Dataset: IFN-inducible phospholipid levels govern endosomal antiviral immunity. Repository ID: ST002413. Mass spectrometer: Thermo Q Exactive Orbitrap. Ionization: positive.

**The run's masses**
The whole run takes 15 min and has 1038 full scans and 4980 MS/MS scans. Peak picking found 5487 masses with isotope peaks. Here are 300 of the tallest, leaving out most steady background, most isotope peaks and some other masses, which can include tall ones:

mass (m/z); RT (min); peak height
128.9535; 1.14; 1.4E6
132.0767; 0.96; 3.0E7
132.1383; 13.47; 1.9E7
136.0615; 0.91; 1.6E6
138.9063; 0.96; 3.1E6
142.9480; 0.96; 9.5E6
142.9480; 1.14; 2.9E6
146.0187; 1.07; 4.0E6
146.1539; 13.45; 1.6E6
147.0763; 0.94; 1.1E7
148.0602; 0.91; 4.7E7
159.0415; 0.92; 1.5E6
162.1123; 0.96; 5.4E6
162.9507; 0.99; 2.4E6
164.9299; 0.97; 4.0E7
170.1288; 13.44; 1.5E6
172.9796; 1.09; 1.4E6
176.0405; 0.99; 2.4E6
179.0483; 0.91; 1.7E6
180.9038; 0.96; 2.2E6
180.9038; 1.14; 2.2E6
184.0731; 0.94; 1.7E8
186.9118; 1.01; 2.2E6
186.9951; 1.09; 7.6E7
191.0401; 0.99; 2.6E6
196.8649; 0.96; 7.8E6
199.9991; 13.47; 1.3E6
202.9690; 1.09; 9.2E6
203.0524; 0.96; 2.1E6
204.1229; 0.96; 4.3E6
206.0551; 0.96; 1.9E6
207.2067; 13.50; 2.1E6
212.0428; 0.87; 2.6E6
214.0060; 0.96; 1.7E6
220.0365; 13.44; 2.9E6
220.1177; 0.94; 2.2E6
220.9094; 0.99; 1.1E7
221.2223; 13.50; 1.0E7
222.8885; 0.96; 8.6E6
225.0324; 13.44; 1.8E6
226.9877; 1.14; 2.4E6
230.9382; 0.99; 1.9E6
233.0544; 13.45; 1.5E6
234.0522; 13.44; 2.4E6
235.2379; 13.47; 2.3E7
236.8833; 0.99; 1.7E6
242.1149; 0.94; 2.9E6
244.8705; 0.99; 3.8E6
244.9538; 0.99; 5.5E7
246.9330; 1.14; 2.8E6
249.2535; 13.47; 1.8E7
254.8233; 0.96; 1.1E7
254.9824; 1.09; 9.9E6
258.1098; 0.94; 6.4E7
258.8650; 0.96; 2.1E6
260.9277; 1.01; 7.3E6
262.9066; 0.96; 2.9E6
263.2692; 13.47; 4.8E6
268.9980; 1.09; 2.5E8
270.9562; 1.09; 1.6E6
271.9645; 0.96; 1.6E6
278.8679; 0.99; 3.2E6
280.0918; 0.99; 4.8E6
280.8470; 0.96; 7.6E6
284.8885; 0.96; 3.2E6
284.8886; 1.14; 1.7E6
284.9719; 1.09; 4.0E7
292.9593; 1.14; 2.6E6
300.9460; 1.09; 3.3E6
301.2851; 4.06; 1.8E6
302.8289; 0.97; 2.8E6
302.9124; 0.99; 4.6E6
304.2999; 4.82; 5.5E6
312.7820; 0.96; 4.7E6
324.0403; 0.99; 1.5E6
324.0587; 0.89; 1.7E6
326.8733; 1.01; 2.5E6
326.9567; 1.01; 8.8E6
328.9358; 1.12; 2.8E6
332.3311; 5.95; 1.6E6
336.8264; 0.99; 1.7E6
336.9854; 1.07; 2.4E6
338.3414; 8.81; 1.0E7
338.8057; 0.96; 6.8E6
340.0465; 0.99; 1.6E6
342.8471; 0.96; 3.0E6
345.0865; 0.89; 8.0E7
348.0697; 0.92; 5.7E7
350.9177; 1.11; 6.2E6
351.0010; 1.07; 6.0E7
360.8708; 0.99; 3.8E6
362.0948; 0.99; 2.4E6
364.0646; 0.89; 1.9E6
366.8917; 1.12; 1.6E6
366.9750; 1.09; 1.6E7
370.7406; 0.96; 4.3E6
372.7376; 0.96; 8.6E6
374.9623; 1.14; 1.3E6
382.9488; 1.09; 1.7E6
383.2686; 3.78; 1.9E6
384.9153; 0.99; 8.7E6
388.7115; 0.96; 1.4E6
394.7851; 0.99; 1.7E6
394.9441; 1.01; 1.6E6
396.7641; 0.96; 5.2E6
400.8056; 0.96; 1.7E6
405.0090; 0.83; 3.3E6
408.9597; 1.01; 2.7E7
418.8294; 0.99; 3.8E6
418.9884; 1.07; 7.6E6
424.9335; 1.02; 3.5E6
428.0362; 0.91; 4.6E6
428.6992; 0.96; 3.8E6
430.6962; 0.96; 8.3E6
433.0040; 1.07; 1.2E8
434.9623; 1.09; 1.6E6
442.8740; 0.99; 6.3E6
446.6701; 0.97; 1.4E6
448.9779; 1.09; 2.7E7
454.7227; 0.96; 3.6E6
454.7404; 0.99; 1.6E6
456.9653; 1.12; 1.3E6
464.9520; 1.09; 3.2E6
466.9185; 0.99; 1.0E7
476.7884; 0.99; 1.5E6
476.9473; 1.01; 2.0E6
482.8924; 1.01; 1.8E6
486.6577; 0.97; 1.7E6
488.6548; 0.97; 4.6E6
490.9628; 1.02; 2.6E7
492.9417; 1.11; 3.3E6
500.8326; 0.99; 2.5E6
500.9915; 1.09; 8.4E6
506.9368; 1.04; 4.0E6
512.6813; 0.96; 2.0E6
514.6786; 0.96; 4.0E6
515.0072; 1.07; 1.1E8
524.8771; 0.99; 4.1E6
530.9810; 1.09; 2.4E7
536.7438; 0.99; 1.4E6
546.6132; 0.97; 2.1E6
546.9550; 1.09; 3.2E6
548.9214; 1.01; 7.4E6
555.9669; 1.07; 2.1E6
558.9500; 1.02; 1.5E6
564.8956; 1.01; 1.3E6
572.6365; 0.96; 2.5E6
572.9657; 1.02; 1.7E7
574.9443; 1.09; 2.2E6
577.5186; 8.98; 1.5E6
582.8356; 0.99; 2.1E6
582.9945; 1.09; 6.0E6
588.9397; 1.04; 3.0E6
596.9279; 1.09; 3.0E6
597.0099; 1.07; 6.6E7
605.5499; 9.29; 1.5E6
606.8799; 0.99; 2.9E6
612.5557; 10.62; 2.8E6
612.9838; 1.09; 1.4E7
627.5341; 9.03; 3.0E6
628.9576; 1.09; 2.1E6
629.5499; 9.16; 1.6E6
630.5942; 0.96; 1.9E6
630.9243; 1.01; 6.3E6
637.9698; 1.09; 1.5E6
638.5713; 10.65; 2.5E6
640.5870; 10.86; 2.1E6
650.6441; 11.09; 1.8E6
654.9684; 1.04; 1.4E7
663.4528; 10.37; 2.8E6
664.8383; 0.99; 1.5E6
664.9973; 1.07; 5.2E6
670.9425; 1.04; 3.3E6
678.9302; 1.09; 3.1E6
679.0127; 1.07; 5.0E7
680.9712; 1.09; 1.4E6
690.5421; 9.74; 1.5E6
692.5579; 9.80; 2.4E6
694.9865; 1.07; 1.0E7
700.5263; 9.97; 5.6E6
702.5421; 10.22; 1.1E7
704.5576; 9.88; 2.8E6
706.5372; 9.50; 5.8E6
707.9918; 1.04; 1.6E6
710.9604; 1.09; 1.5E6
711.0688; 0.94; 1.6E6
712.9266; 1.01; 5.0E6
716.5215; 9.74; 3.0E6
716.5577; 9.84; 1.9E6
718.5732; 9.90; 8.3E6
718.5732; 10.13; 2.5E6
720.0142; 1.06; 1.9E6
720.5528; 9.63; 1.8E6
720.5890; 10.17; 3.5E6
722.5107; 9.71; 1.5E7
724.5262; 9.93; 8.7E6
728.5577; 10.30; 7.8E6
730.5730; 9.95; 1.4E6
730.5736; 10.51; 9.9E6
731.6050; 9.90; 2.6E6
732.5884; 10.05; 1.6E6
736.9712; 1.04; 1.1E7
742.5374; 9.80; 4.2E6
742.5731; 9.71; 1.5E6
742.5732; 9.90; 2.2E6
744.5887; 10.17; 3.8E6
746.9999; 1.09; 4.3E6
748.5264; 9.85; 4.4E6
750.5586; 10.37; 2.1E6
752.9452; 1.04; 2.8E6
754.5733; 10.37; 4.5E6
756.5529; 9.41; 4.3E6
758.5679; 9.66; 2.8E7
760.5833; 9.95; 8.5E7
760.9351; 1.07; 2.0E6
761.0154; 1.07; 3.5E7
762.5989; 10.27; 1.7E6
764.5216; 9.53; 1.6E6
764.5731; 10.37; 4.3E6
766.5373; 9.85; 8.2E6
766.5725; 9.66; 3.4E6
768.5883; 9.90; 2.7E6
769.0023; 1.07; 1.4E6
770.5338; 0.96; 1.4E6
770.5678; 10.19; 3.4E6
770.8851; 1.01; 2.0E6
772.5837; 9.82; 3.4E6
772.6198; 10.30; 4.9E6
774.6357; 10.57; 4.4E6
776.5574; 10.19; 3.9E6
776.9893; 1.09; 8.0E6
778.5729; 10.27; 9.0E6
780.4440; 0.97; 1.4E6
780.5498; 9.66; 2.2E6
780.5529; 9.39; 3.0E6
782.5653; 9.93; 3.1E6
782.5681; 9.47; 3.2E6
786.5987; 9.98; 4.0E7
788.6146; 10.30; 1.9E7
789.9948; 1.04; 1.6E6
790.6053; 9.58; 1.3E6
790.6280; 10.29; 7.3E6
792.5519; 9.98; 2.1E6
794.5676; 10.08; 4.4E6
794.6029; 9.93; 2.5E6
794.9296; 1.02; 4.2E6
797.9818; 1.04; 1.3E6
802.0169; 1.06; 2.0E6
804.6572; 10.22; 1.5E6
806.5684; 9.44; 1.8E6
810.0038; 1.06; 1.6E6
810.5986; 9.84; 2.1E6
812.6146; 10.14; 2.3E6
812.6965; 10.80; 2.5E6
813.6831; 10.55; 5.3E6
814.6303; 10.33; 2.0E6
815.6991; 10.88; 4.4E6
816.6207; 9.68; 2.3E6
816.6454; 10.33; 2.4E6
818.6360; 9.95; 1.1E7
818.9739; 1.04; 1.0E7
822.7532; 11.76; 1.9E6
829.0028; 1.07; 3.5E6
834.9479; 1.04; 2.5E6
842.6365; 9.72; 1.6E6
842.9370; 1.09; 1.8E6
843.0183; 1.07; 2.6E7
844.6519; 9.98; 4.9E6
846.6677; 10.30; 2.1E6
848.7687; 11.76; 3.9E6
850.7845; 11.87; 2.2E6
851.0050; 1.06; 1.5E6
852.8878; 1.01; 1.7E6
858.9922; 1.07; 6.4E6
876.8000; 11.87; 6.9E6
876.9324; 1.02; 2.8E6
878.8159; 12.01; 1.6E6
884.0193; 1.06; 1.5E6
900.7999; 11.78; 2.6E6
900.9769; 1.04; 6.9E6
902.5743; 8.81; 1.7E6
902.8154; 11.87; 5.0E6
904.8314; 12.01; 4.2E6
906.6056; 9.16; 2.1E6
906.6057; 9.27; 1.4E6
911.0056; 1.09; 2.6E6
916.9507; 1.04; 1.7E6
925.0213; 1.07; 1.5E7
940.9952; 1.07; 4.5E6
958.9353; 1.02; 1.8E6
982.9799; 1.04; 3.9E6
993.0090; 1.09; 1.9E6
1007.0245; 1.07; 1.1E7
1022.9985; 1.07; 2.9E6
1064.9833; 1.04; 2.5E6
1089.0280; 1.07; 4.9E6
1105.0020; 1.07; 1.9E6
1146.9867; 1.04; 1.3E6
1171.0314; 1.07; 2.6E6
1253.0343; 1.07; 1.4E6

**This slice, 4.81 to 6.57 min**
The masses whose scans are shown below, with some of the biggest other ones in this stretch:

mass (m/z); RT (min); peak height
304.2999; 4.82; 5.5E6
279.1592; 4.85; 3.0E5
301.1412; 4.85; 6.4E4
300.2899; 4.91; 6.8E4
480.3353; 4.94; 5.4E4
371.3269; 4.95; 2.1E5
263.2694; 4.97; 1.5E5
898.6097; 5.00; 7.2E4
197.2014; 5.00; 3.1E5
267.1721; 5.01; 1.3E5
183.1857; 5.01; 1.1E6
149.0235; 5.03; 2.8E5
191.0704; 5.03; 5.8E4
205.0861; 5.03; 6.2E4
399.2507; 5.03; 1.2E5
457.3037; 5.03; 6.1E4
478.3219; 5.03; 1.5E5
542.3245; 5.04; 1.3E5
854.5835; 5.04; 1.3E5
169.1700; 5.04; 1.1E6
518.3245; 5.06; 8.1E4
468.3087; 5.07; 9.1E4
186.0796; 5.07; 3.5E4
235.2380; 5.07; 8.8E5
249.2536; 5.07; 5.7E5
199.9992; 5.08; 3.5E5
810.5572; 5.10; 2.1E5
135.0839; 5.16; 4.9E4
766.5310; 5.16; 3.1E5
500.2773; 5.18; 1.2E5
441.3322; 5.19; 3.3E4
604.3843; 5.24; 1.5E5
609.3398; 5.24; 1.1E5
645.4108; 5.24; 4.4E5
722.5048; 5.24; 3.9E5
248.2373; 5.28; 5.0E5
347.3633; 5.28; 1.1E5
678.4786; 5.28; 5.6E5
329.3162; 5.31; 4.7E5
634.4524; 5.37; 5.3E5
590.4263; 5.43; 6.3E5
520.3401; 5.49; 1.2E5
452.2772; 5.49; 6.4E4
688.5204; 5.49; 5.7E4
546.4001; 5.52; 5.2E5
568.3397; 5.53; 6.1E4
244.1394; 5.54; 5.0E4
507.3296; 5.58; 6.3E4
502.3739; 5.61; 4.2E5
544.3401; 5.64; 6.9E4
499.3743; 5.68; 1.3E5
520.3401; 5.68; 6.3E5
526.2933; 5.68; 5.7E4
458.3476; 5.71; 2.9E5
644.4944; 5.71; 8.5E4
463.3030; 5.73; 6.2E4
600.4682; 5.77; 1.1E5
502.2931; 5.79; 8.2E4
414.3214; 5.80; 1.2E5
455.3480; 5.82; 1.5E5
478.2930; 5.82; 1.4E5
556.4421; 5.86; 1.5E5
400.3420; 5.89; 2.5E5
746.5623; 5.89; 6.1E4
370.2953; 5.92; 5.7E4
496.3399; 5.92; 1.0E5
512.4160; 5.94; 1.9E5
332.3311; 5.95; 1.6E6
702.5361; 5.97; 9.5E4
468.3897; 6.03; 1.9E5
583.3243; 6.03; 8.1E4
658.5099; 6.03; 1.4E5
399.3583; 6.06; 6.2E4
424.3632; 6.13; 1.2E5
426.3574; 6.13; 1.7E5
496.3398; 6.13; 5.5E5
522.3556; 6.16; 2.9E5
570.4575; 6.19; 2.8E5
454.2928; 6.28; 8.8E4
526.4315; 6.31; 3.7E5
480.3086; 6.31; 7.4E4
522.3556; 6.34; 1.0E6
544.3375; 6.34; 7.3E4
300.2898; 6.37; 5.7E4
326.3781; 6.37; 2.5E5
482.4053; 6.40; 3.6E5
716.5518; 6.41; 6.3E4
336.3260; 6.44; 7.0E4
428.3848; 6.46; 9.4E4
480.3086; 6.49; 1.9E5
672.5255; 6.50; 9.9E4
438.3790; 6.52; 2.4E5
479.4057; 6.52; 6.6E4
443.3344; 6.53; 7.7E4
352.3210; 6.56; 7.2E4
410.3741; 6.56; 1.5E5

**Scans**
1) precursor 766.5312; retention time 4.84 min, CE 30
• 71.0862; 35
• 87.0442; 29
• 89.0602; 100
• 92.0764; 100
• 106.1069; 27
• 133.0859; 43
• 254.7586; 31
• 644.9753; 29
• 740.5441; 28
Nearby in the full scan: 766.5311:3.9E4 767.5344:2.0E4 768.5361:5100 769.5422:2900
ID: Ion formula probably C39H76NO13+. Some main peaks are unassigned, so the spectrum may be mixed.

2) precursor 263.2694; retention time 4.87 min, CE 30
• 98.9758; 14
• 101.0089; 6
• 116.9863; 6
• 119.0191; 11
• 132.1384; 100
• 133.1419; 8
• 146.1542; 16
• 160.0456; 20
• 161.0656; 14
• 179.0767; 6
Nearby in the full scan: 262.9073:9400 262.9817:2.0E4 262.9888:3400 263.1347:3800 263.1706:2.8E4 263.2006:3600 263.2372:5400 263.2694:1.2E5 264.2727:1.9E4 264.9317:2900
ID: Ion formula probably C14H35N2O2+. This ion alone may not settle the call.
Assigned peaks: 146.1542: C8H20NO+ | 132.1384: C7H18NO+

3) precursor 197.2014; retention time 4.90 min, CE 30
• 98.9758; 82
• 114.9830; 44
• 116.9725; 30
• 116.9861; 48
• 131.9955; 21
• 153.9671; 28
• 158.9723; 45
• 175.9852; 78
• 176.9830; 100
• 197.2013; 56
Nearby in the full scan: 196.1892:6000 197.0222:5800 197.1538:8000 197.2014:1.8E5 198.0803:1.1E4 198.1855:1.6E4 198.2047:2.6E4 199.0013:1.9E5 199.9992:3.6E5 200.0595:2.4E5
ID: Ion formula probably C12H25N2+. This spectrum alone may not be enough to confirm it. Some main peaks are unassigned, so the spectrum may be mixed.

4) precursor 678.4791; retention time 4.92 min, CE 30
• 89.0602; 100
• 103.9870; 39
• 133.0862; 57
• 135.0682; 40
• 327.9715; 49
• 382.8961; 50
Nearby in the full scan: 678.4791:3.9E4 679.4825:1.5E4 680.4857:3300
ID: Ion formula probably C35H68NO11+. This scan alone may not settle the call.
Assigned peaks: 133.0862: C6H13O3+ | 89.0602: C4H9O2+

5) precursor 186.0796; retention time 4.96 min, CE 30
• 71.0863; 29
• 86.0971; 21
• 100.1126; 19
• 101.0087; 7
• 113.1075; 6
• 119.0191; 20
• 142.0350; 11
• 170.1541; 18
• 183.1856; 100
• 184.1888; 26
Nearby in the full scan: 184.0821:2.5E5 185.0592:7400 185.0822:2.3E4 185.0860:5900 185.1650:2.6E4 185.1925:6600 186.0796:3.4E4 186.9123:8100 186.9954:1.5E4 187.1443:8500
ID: Small ions: 71.0863 C5H11+.

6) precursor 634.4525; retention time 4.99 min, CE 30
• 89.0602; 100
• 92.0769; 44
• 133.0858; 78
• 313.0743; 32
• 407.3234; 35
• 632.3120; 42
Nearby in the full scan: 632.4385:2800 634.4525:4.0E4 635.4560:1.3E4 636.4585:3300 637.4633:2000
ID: [M+NH4]+ of C33H60O10; best candidate, uncertain: Nonoxynol-9, CCCCCCCCCc1ccc(OCCOCCOCCOCCOCCOCCOCCOCCOCCO)cc1.
Ranked candidates for C33H60O10 [M+NH4]+: 0.66 Nonoxynol-9, CCCCCCCCCc1ccc(OCCOCCOCCOCCOCCOCCOCCOCCOCCO)cc1 | 0.34 something else
Assigned peaks: 133.0858: C6H13O3+ | 89.0602: C4H9O2+

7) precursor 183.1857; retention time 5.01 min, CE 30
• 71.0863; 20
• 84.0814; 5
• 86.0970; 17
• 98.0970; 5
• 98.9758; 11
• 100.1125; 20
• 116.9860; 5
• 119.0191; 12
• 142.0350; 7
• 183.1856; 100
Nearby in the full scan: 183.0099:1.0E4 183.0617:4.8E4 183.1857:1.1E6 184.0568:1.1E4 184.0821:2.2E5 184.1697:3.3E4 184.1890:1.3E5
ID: Likely formula C11H22N2 ([M+H]+, ion C11H23N2+).
Assigned peaks: 183.1856: precursor | 100.1125: C6H14N+ | 98.0970: C6H12N+ | 86.0970: C5H12N+ | 84.0814: C5H10N+ | 71.0863: C5H11+

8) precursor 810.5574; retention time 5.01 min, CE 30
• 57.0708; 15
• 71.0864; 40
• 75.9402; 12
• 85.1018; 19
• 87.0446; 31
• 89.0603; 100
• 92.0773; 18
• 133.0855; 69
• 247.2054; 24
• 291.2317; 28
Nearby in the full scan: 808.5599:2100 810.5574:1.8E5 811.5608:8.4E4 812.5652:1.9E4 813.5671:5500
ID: Likely formula C41H76O14 ([M+NH4]+, ion C41H80NO14+).
Ranked candidates for C41H76O14 [M+NH4]+: 0.46 CCCCCCCCCc1ccc(OCCOCCOCCOCCOCCOCCOCCOCCOCCOCCOCCOCCOCCO)cc1 | 0.07 CCCCCCC(C)(C)c1ccc(OCCOCCOCCOCCOCCOCCOCCOCCOCCOCCOCCOCCOCCO)cc1 | 0.05 CCC(C)CCC(CC)c1ccc(OCCOCCOCCOCCOCCOCCOCCOCCOCCOCCOCCOCCOCCO)cc1 | 0.04 CCCCCC(C)(CC)c1ccc(OCCOCCOCCOCCOCCOCCOCCOCCOCCOCCOCCOCCOCCO)cc1 | 0.38 something else
Assigned peaks: 133.0855: C6H13O3+ | 89.0603: C4H9O2+ | 87.0446: C4H7O2+ | 85.1018: C6H13+ | 71.0864: C5H11+ | 57.0708: C4H9+

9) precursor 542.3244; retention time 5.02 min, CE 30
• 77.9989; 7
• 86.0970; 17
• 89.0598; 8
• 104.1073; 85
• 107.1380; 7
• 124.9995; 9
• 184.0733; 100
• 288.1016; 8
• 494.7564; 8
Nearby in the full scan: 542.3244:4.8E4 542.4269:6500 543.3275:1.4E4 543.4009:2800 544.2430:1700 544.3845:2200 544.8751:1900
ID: Lipid: LPC 20:5 (C28H48NO7P, [M+H]+).
Assigned peaks: 288.1016: C12H19NO5P+ | 184.0733: C5H15NO4P+ | 124.9995: C2H6O4P+ | 104.1073: C5H14NO+ | 86.0970: C5H12N+

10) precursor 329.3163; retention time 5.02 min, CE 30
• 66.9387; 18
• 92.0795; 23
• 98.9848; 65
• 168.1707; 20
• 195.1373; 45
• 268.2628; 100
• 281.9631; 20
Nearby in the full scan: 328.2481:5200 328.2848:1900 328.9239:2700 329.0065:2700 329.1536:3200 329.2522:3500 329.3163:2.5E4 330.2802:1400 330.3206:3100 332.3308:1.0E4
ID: Ion formula probably C19H41N2O2+. This scan alone may not settle the call. Some main peaks are unassigned, so the spectrum may be mixed.

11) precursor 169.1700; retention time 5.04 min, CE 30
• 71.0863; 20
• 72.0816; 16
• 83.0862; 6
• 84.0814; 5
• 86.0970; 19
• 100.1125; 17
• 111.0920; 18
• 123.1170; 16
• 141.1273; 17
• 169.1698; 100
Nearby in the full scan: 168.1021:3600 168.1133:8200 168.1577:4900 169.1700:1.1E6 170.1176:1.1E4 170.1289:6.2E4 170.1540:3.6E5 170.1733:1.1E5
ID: Ion formula probably C10H21N2+.
Assigned peaks: 169.1698: precursor | 123.1170: C9H15+ | 111.0920: C6H11N2+ | 100.1125: C6H14N+ | 86.0970: C5H12N+ | 84.0814: C5H10N+ | 83.0862: C6H11+ | 72.0816: C4H10N+ | 71.0863: C5H11+

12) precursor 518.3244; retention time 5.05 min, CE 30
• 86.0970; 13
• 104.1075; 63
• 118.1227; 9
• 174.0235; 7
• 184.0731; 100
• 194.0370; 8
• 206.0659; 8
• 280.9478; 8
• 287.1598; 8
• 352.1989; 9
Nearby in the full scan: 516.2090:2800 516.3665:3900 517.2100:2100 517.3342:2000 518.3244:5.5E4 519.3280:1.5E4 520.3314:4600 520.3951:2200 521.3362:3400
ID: LPC 18:3, C26H48NO7P, [M+H]+; lysophosphatidylcholine by its class-specific fragments.
Assigned peaks: 184.0731: C5H15NO4P+ | 118.1227: C6H16NO+ | 104.1075: C5H14NO+ | 86.0970: C5H12N+

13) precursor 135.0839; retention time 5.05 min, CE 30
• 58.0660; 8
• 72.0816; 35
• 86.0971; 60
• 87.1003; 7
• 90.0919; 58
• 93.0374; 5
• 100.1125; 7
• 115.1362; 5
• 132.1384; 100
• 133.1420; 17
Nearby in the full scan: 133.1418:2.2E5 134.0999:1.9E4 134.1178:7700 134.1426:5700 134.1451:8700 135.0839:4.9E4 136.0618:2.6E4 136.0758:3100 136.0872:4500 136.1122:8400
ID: Small ions: 72.0816 C4H10N+.

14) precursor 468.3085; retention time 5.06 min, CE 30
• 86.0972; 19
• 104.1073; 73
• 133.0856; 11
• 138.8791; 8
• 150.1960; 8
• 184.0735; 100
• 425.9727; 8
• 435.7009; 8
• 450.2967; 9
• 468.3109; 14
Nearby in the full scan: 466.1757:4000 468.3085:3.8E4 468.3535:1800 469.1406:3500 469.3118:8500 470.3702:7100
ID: lysophosphatidylcholine; LPC 14:0; C22H46NO7P; [M+H]+.
Assigned peaks: 468.3109: precursor | 184.0735: C5H15NO4P+ | 133.0856: C6H13O3+ | 104.1073: C5H14NO+ | 86.0972: C5H12N+

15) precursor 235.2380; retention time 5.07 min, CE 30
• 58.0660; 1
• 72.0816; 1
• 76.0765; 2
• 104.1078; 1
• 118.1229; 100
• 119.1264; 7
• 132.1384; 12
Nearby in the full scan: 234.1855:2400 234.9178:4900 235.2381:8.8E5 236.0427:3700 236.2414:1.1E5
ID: Ion formula probably C12H31N2O2+. This spectrum alone may not be enough to confirm it.
Assigned peaks: 132.1384: C7H18NO+ | 118.1229: C6H16NO+

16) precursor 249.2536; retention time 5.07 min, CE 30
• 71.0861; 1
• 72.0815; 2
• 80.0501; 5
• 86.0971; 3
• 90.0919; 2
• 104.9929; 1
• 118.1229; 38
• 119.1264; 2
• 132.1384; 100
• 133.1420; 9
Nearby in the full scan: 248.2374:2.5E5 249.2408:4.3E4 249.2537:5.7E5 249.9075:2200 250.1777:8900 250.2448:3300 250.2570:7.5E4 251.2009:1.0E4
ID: Small ions: 132.1384 C7H18NO+, 118.1229 C6H16NO+.

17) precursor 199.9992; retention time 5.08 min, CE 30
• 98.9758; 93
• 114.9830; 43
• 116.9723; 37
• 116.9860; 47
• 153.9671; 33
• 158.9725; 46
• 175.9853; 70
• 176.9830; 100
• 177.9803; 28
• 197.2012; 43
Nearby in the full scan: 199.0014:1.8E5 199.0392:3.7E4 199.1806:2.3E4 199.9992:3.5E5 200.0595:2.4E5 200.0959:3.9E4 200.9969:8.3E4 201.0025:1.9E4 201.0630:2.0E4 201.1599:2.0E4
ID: Likely inorganic or metal-containing ion.

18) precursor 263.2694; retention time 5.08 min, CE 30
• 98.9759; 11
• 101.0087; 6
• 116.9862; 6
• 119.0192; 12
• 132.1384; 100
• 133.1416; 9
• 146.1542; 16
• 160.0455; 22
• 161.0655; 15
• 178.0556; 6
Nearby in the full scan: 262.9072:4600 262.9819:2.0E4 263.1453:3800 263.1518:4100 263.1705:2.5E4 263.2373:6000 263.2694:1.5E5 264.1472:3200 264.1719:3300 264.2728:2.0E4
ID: Ion formula probably C14H35N2O2+. This ion alone may not settle the call.
Assigned peaks: 146.1542: C8H20NO+ | 132.1384: C7H18NO+

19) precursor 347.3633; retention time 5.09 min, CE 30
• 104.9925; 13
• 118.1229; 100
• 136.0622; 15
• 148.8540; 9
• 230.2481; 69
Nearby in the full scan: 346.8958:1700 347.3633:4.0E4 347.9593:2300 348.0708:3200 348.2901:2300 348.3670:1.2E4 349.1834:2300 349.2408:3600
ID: Small ions: 136.0622 C5H6N5+, 118.1229 C6H16NO+.

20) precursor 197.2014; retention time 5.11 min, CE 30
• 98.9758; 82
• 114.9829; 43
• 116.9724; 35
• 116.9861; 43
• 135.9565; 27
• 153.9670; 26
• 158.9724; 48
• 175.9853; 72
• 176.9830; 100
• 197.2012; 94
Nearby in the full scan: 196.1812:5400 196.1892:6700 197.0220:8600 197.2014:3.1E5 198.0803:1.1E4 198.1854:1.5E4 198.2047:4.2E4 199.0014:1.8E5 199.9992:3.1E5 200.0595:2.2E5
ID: Ion formula probably C12H25N2+. This spectrum alone may not be enough to confirm it. Some main peaks are unassigned, so the spectrum may be mixed.

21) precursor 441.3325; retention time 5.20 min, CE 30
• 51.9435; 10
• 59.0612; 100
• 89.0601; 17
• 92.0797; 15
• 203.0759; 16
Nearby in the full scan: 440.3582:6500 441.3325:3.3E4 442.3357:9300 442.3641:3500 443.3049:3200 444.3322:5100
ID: Ion formula probably C24H45N2O5+. This ion alone may not settle the call.
Assigned peaks: 59.0612: C2H7N2+

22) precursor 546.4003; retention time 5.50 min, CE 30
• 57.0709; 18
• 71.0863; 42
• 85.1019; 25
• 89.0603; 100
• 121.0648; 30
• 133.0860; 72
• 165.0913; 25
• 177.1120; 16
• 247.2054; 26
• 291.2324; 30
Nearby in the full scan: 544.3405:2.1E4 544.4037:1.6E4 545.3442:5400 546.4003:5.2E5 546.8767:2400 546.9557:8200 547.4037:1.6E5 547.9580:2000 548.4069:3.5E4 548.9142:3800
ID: Likely formula C29H52O8 ([M+NH4]+, ion C29H56NO8+). Likely class: Phenol ethers.
Ranked candidates for C29H52O8 [M+NH4]+: 0.49 CCCCCCCCCc1ccc(OCCOCCOCCOCCOCCOCCOCCO)cc1 | 0.06 CCCCCCC(C)(C)c1ccc(OCCOCCOCCOCCOCCOCCOCCO)cc1 | 0.05 CCC(C)CCC(CC)c1ccc(OCCOCCOCCOCCOCCOCCOCCO)cc1 | 0.03 CC(C)CCCCCCc1ccc(OCCOCCOCCOCCOCCOCCOCCO)cc1 | 0.37 something else
Assigned peaks: 291.2324: C19H31O2+ | 165.0913: C10H13O2+ | 121.0648: C8H9O+ | 85.1019: C6H13+ | 71.0863: C5H11+ | 57.0709: C4H9+

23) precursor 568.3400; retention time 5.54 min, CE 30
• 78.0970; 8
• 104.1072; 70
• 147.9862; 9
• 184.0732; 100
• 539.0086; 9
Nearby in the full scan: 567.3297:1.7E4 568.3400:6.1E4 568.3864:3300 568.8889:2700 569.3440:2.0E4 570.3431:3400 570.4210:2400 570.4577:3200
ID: LPC 22:6, C30H50NO7P, [M+H]+; lysophosphatidylcholine by its class-specific fragments.
Assigned peaks: 184.0732: C5H15NO4P+ | 104.1072: C5H14NO+

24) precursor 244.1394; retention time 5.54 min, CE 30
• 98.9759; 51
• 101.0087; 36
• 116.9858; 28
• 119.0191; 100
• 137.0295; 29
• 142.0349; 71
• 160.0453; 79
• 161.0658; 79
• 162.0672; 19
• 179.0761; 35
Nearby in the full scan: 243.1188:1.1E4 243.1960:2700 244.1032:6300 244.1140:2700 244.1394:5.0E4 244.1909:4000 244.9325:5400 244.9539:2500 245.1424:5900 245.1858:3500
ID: No confident match or formula.

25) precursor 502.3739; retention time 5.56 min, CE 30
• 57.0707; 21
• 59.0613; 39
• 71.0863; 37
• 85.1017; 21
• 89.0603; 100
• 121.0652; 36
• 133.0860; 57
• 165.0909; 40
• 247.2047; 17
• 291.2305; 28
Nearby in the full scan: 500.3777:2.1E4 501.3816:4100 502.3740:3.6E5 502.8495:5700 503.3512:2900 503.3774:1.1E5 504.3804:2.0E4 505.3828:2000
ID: Likely formula C27H48O7 ([M+NH4]+, ion C27H52NO7+).
Ranked candidates for C27H48O7 [M+NH4]+: 0.50 CCCCCCCCCc1ccc(OCCOCCOCCOCCOCCOCCO)cc1 | 0.07 CCCCCCC(C)(C)c1ccc(OCCOCCOCCOCCOCCOCCO)cc1 | 0.43 something else
Assigned peaks: 165.0909: C10H13O2+ | 121.0652: C8H9O+ | 85.1017: C6H13+ | 71.0863: C5H11+ | 57.0707: C4H9+

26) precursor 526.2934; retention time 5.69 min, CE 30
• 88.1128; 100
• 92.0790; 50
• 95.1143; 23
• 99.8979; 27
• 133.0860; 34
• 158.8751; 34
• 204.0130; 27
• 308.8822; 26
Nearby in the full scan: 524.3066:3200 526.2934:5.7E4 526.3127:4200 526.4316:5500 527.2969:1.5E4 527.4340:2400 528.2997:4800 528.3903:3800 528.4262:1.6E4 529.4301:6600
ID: Small ions: 133.0860 C6H13O3+, 88.1128 C5H14N+. Often a marker: 133.0860 (polyethylene glycol unit); isomers are possible.

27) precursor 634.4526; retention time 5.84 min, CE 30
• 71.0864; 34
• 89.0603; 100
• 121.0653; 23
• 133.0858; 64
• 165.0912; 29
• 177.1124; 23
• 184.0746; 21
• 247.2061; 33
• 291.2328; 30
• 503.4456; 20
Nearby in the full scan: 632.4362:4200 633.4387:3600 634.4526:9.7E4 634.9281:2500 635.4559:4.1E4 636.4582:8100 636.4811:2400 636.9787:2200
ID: Nonoxynol-9, CCCCCCCCCc1ccc(OCCOCCOCCOCCOCCOCCOCCOCCOCCO)cc1 or a close isomer (C33H60O10, [M+NH4]+). Likely class: Phenol ethers.
Ranked candidates for C33H60O10 [M+NH4]+: 0.32 Nonoxynol-9, CCCCCCCCCc1ccc(OCCOCCOCCOCCOCCOCCOCCOCCOCCO)cc1 | 0.08 CCC(C)CC(C)(CC)c1ccc(OCCOCCOCCOCCOCCOCCOCCOCCOCCO)cc1 | 0.06 CCCCCCC(C)(C)c1ccc(OCCOCCOCCOCCOCCOCCOCCOCCOCCO)cc1 | 0.05 CCC(C)CCC(CC)c1ccc(OCCOCCOCCOCCOCCOCCOCCOCCOCCO)cc1 | 0.49 something else
Assigned peaks: 291.2328: C19H31O2+ | 247.2061: C17H27O+ | 177.1124: C8H17O4+ | 165.0912: C10H13O2+ | 133.0858: C6H13O3+ | 121.0653: C8H9O+ | 89.0603: C4H9O2+ | 71.0864: C5H11+

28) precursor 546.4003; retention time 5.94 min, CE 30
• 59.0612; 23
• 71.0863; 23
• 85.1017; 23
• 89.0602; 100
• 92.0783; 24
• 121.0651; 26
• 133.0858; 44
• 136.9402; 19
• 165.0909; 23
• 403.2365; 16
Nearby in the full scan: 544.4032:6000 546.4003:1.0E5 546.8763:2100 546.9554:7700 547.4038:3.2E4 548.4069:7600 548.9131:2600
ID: Tentatively CCCCCCCCCc1ccc(OCCOCCOCCOCCOCCOCCOCCO)cc1 or a related isomer (C29H52O8, [M+NH4]+).
Ranked candidates for C29H52O8 [M+NH4]+: 0.41 CCCCCCCCCc1ccc(OCCOCCOCCOCCOCCOCCOCCO)cc1 | 0.59 something else
Assigned peaks: 165.0909: C10H13O2+ | 121.0651: C8H9O+ | 85.1017: C6H13+ | 71.0863: C5H11+

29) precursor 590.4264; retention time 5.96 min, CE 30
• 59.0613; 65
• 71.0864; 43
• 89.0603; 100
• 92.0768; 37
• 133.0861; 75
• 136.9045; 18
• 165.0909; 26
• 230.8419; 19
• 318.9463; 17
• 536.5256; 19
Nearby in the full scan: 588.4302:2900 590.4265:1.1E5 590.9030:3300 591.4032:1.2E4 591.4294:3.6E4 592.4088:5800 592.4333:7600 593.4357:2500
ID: Ion formula probably C31H60NO9+.
Ranked candidates for C31H56O9 [M+NH4]+: 0.29 CCCCCCCCCc1ccc(OCCOCCOCCOCCOCCOCCOCCOCCO)cc1 | 0.71 something else
Assigned peaks: 165.0909: C10H13O2+ | 71.0864: C5H11+

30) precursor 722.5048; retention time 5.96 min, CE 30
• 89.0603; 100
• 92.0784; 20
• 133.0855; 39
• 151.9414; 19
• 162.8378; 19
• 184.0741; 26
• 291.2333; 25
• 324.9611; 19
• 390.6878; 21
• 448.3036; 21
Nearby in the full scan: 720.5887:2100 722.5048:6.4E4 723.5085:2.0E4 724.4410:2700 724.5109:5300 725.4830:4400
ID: Likely formula C37H68O12 ([M+NH4]+, ion C37H72NO12+).
Ranked candidates for C37H68O12 [M+NH4]+: 0.20 CCCCCCCCCc1ccc(OCCOCCOCCOCCOCCOCCOCCOCCOCCOCCOCCO)cc1 | 0.80 something else
Assigned peaks: 291.2333: C19H31O2+ | 133.0855: C6H13O3+ | 89.0603: C4H9O2+

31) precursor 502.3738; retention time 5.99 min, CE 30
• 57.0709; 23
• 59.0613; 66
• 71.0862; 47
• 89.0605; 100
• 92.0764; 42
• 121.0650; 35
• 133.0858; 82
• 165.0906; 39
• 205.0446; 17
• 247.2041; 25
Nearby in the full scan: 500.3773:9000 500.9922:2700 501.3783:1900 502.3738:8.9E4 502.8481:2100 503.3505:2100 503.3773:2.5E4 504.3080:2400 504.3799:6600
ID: Likely formula C27H48O7 ([M+NH4]+, ion C27H52NO7+). Likely class: Phenol ethers.
Ranked candidates for C27H48O7 [M+NH4]+: 0.50 CCCCCCCCCc1ccc(OCCOCCOCCOCCOCCOCCO)cc1 | 0.07 CCCCCCC(C)(C)c1ccc(OCCOCCOCCOCCOCCOCCO)cc1 | 0.43 something else
Assigned peaks: 121.0650: C8H9O+ | 71.0862: C5H11+ | 57.0709: C4H9+

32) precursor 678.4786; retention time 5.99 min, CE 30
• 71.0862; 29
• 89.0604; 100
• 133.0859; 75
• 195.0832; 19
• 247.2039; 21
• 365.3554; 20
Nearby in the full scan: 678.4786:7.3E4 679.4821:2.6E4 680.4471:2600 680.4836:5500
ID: Tentatively CCCCCCCCCc1ccc(OCCOCCOCCOCCOCCOCCOCCOCCOCCOCCO)cc1 or a related isomer (C35H64O11, [M+NH4]+).
Ranked candidates for C35H64O11 [M+NH4]+: 0.29 CCCCCCCCCc1ccc(OCCOCCOCCOCCOCCOCCOCCOCCOCCOCCO)cc1 | 0.06 CCCCCCCCCc1ccccc1OCCOCCOCCOCCOCCOCCOCCOCCOCCOCCO | 0.65 something else
Assigned peaks: 133.0859: C6H13O3+ | 89.0604: C4H9O2+ | 71.0862: C5H11+

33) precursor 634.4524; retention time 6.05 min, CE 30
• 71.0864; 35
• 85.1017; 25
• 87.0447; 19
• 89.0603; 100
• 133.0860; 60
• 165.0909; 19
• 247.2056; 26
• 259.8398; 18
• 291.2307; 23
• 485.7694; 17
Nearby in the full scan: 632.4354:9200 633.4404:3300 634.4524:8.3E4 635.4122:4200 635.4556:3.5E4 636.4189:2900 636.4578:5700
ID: [M+NH4]+ of C33H60O10; best candidate, uncertain: Nonoxynol-9, CCCCCCCCCc1ccc(OCCOCCOCCOCCOCCOCCOCCOCCOCCO)cc1.
Ranked candidates for C33H60O10 [M+NH4]+: 0.52 Nonoxynol-9, CCCCCCCCCc1ccc(OCCOCCOCCOCCOCCOCCOCCOCCOCCO)cc1 | 0.08 CCCCCCC(C)(C)c1ccc(OCCOCCOCCOCCOCCOCCOCCOCCOCCO)cc1 | 0.06 CCC(C)CC(C)(CC)c1ccc(OCCOCCOCCOCCOCCOCCOCCOCCOCCO)cc1 | 0.06 CCC(C)CCC(CC)c1ccc(OCCOCCOCCOCCOCCOCCOCCOCCOCCO)cc1 | 0.28 something else
Assigned peaks: 247.2056: C17H27O+ | 165.0909: C10H13O2+ | 133.0860: C6H13O3+ | 89.0603: C4H9O2+ | 87.0447: C4H7O2+ | 85.1017: C6H13+ | 71.0864: C5H11+

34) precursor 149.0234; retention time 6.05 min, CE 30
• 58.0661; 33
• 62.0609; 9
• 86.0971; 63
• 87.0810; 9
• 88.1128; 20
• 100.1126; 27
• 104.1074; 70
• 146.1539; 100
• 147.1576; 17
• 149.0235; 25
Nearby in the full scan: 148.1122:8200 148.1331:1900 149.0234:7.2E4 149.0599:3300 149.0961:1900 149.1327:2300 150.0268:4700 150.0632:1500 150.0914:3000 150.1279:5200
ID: No confident match or formula.

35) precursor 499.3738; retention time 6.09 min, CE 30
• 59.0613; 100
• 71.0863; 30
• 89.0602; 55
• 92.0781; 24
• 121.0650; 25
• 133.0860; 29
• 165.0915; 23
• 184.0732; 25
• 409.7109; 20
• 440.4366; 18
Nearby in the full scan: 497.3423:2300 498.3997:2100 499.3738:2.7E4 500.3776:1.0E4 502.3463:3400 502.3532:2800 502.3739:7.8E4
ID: Ion formula probably C27H51N2O6+. This ion alone may not settle the call.
Assigned peaks: 165.0915: C10H13O2+ | 121.0650: C8H9O+ | 71.0863: C5H11+ | 59.0613: C2H7N2+

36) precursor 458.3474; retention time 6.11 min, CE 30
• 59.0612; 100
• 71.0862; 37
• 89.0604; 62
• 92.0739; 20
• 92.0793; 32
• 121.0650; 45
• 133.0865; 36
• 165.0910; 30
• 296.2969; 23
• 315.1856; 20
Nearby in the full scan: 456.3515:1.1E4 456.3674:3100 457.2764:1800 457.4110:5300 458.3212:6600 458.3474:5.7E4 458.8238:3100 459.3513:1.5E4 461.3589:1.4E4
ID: Ion formula probably C25H48NO6+. This scan alone may not settle the call.
Assigned peaks: 296.2969: C19H38NO+ | 165.0910: C10H13O2+ | 121.0650: C8H9O+ | 71.0862: C5H11+

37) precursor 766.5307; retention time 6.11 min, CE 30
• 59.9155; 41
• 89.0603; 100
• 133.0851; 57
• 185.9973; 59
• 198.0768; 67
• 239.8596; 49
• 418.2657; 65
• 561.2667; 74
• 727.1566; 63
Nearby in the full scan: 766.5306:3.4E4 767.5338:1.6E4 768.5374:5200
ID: Ion formula probably C39H76NO13+. This scan alone may not settle the call.

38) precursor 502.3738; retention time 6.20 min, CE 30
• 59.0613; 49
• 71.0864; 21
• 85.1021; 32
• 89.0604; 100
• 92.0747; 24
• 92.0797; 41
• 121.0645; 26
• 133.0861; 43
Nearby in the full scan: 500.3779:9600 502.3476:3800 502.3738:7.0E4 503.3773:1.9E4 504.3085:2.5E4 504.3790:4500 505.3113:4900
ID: Likely formula C27H48O7 ([M+NH4]+, ion C27H52NO7+). Likely class: Phenol ethers.
Ranked candidates for C27H48O7 [M+NH4]+: 0.50 CCCCCCCCCc1ccc(OCCOCCOCCOCCOCCOCCO)cc1 | 0.07 CCCCCCC(C)(C)c1ccc(OCCOCCOCCOCCOCCOCCO)cc1 | 0.43 something else
Assigned peaks: 121.0645: C8H9O+ | 85.1021: C6H13+ | 71.0864: C5H11+

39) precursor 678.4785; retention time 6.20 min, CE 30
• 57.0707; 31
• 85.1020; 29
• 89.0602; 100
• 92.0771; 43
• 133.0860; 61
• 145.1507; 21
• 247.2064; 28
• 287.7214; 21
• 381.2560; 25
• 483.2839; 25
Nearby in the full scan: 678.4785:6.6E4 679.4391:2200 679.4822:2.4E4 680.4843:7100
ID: Likely formula C35H64O11 ([M+NH4]+, ion C35H68NO11+).
Assigned peaks: 247.2064: C17H27O+ | 133.0860: C6H13O3+ | 89.0602: C4H9O2+ | 85.1020: C6H13+ | 57.0707: C4H9+

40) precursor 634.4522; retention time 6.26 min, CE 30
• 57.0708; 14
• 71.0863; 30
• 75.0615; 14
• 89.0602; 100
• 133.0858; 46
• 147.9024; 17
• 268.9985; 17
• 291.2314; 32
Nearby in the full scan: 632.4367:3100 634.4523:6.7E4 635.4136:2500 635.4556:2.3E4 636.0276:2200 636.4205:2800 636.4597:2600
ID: Nonoxynol-9, CCCCCCCCCc1ccc(OCCOCCOCCOCCOCCOCCOCCOCCOCCO)cc1 or a close isomer (C33H60O10, [M+NH4]+).
Ranked candidates for C33H60O10 [M+NH4]+: 0.35 Nonoxynol-9, CCCCCCCCCc1ccc(OCCOCCOCCOCCOCCOCCOCCOCCOCCO)cc1 | 0.03 CCCCCCC(C)(C)c1ccc(OCCOCCOCCOCCOCCOCCOCCOCCOCCO)cc1 | 0.62 something else
Assigned peaks: 133.0858: C6H13O3+ | 89.0602: C4H9O2+ | 71.0863: C5H11+ | 57.0708: C4H9+

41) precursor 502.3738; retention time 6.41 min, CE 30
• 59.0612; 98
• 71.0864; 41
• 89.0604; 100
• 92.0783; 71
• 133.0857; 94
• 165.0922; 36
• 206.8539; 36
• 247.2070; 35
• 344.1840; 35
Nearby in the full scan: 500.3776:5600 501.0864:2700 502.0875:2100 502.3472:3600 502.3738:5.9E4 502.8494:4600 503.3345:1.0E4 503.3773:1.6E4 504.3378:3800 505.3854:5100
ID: Likely formula C27H48O7 ([M+NH4]+, ion C27H52NO7+). Likely class: Phenol ethers.
Ranked candidates for C27H48O7 [M+NH4]+: 0.50 CCCCCCCCCc1ccc(OCCOCCOCCOCCOCCOCCO)cc1 | 0.07 CCCCCCC(C)(C)c1ccc(OCCOCCOCCOCCOCCOCCO)cc1 | 0.43 something else
Assigned peaks: 344.1840: C17H28O7+• | 247.2070: C17H27O+ | 165.0922: C10H13O2+ | 71.0864: C5H11+

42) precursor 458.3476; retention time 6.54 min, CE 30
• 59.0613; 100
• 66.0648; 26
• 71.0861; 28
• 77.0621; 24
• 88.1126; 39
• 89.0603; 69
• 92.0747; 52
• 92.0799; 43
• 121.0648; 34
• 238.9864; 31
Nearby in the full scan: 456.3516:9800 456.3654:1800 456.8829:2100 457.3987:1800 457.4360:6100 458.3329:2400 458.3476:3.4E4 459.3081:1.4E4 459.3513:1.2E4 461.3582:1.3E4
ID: Ion formula probably C25H48NO6+. This spectrum alone may not be enough to confirm it. Some main peaks are unassigned, so the spectrum may be mixed.

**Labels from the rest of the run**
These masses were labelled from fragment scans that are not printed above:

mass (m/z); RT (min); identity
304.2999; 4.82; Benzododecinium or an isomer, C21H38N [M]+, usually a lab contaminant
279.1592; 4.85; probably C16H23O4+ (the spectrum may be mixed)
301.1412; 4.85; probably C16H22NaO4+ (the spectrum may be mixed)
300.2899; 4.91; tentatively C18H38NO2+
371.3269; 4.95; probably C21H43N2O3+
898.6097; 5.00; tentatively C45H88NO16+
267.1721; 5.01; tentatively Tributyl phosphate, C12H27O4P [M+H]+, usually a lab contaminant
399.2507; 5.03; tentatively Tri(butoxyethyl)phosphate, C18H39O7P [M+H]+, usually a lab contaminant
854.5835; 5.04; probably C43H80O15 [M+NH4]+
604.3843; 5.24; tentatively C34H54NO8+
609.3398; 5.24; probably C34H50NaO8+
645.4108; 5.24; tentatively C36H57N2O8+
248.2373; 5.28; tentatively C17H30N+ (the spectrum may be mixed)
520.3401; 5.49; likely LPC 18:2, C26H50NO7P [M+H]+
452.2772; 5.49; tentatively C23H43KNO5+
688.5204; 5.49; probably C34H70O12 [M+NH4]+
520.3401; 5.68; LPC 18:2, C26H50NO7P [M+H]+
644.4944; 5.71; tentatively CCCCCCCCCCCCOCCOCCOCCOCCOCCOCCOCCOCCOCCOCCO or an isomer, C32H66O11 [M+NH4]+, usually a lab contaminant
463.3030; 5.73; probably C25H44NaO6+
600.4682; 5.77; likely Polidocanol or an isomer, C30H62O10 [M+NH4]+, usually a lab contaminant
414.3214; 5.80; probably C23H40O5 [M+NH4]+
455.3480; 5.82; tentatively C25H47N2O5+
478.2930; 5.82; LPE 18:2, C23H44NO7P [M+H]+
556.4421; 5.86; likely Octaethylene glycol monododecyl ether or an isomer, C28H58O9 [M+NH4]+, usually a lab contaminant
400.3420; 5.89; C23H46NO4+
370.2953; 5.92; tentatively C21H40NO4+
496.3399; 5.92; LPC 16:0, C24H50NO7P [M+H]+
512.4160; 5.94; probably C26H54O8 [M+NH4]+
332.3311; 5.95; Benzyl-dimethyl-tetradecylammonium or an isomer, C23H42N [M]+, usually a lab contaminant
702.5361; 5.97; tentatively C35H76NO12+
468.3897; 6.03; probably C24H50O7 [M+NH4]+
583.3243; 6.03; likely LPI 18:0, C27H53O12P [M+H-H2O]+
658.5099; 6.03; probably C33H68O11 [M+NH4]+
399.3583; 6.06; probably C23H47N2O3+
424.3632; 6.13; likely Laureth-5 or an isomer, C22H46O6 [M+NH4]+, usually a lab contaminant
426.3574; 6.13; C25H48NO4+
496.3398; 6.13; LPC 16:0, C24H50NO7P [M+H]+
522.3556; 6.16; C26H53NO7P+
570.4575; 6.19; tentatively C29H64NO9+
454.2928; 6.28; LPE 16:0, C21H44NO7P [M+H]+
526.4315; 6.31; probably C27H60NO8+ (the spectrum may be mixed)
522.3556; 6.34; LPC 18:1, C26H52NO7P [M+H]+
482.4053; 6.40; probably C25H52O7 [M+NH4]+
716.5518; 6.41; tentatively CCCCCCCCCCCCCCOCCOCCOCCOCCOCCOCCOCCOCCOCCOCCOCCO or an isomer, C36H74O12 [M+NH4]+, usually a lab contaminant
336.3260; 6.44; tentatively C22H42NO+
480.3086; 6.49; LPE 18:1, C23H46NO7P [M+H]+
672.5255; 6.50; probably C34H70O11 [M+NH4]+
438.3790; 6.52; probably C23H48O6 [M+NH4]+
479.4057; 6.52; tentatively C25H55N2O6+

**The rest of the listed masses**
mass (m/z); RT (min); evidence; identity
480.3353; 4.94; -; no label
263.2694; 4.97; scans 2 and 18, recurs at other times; tentatively C14H35N2O2+ (perhaps background, or a peak's tail)
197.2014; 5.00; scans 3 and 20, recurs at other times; tentatively C12H25N2+ (the spectrum may be mixed) (perhaps background, or a peak's tail)
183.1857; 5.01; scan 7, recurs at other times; probably C11H22N2 [M+H]+ (perhaps background, or a peak's tail)
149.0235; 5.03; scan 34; no label
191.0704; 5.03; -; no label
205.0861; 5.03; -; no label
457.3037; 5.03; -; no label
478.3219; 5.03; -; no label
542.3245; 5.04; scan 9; LPC 20:5, C28H48NO7P [M+H]+
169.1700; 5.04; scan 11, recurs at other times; tentatively C10H21N2+ (perhaps background, or a peak's tail)
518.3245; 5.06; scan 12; LPC 18:3, C26H48NO7P [M+H]+
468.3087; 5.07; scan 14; LPC 14:0, C22H46NO7P [M+H]+
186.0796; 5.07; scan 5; no label
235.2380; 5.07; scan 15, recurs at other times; tentatively C12H31N2O2+ (perhaps background, or a peak's tail)
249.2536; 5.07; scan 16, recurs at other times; no label (perhaps background, or a peak's tail)
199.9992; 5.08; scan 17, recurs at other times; probably an inorganic or metal-containing ion (perhaps background, or a peak's tail)
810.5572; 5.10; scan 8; probably C41H76O14 [M+NH4]+, in a PEG-type series, so probably a contaminant
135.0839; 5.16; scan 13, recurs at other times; no label (perhaps background, or a peak's tail)
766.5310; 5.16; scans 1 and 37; tentatively C39H76NO13+ (the spectrum may be mixed), in a PEG-type series, so probably a contaminant
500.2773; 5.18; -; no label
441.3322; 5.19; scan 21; tentatively C24H45N2O5+
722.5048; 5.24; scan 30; probably C37H68O12 [M+NH4]+, in a PEG-type series, so probably a contaminant
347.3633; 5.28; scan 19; no label
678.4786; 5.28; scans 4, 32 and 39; tentatively CCCCCCCCCc1ccc(OCCOCCOCCOCCOCCOCCOCCOCCOCCOCCO)cc1 or an isomer, C35H64O11 [M+NH4]+, usually a lab contaminant
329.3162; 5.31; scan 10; tentatively C19H41N2O2+ (the spectrum may be mixed)
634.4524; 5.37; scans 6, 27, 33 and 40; Nonoxynol-9 or an isomer, C33H60O10 [M+NH4]+, usually a lab contaminant
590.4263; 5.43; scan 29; tentatively C31H60NO9+, in a PEG-type series, so probably a contaminant
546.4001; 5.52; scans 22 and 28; tentatively CCCCCCCCCc1ccc(OCCOCCOCCOCCOCCOCCOCCO)cc1 or an isomer, C29H52O8 [M+NH4]+, usually a lab contaminant
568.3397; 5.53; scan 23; LPC 22:6, C30H50NO7P [M+H]+
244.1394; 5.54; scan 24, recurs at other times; no label (perhaps background, or a peak's tail)
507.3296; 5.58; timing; probably [M+Na]+ of the molecule that gives 502.3739 (C27H48O7), in a PEG-type series, so probably a contaminant
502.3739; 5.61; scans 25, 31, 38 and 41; probably C27H48O7 [M+NH4]+, in a PEG-type series, so probably a contaminant
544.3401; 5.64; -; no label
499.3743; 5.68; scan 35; tentatively C27H51N2O6+
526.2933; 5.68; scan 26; no label
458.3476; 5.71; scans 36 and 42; tentatively C25H48NO6+, in a PEG-type series, so probably a contaminant
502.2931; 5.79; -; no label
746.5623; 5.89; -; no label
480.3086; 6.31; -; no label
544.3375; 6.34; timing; probably [M+Na]+ of the molecule that gives 522.3556 (LPC 18:1)
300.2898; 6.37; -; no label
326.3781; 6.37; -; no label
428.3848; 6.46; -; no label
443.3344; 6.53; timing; probably [M+Na]+ of the molecule that gives 438.3790 (C23H48O6)
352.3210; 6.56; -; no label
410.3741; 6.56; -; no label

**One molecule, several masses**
- At 5.61 min, 2 masses probably come from one molecule, C27H48O7, in a PEG-type series, so probably a contaminant: 502.3739 [M+NH4]+ and 507.3296 [M+Na]+.
- At 6.34 min, 2 masses probably come from one molecule, LPC 18:1 (C26H52NO7P): 522.3556 [M+H]+ and 544.3375 [M+Na]+.
- At 6.52 min, 2 masses probably come from one molecule, C23H48O6: 438.3790 [M+NH4]+ and 443.3344 [M+Na]+.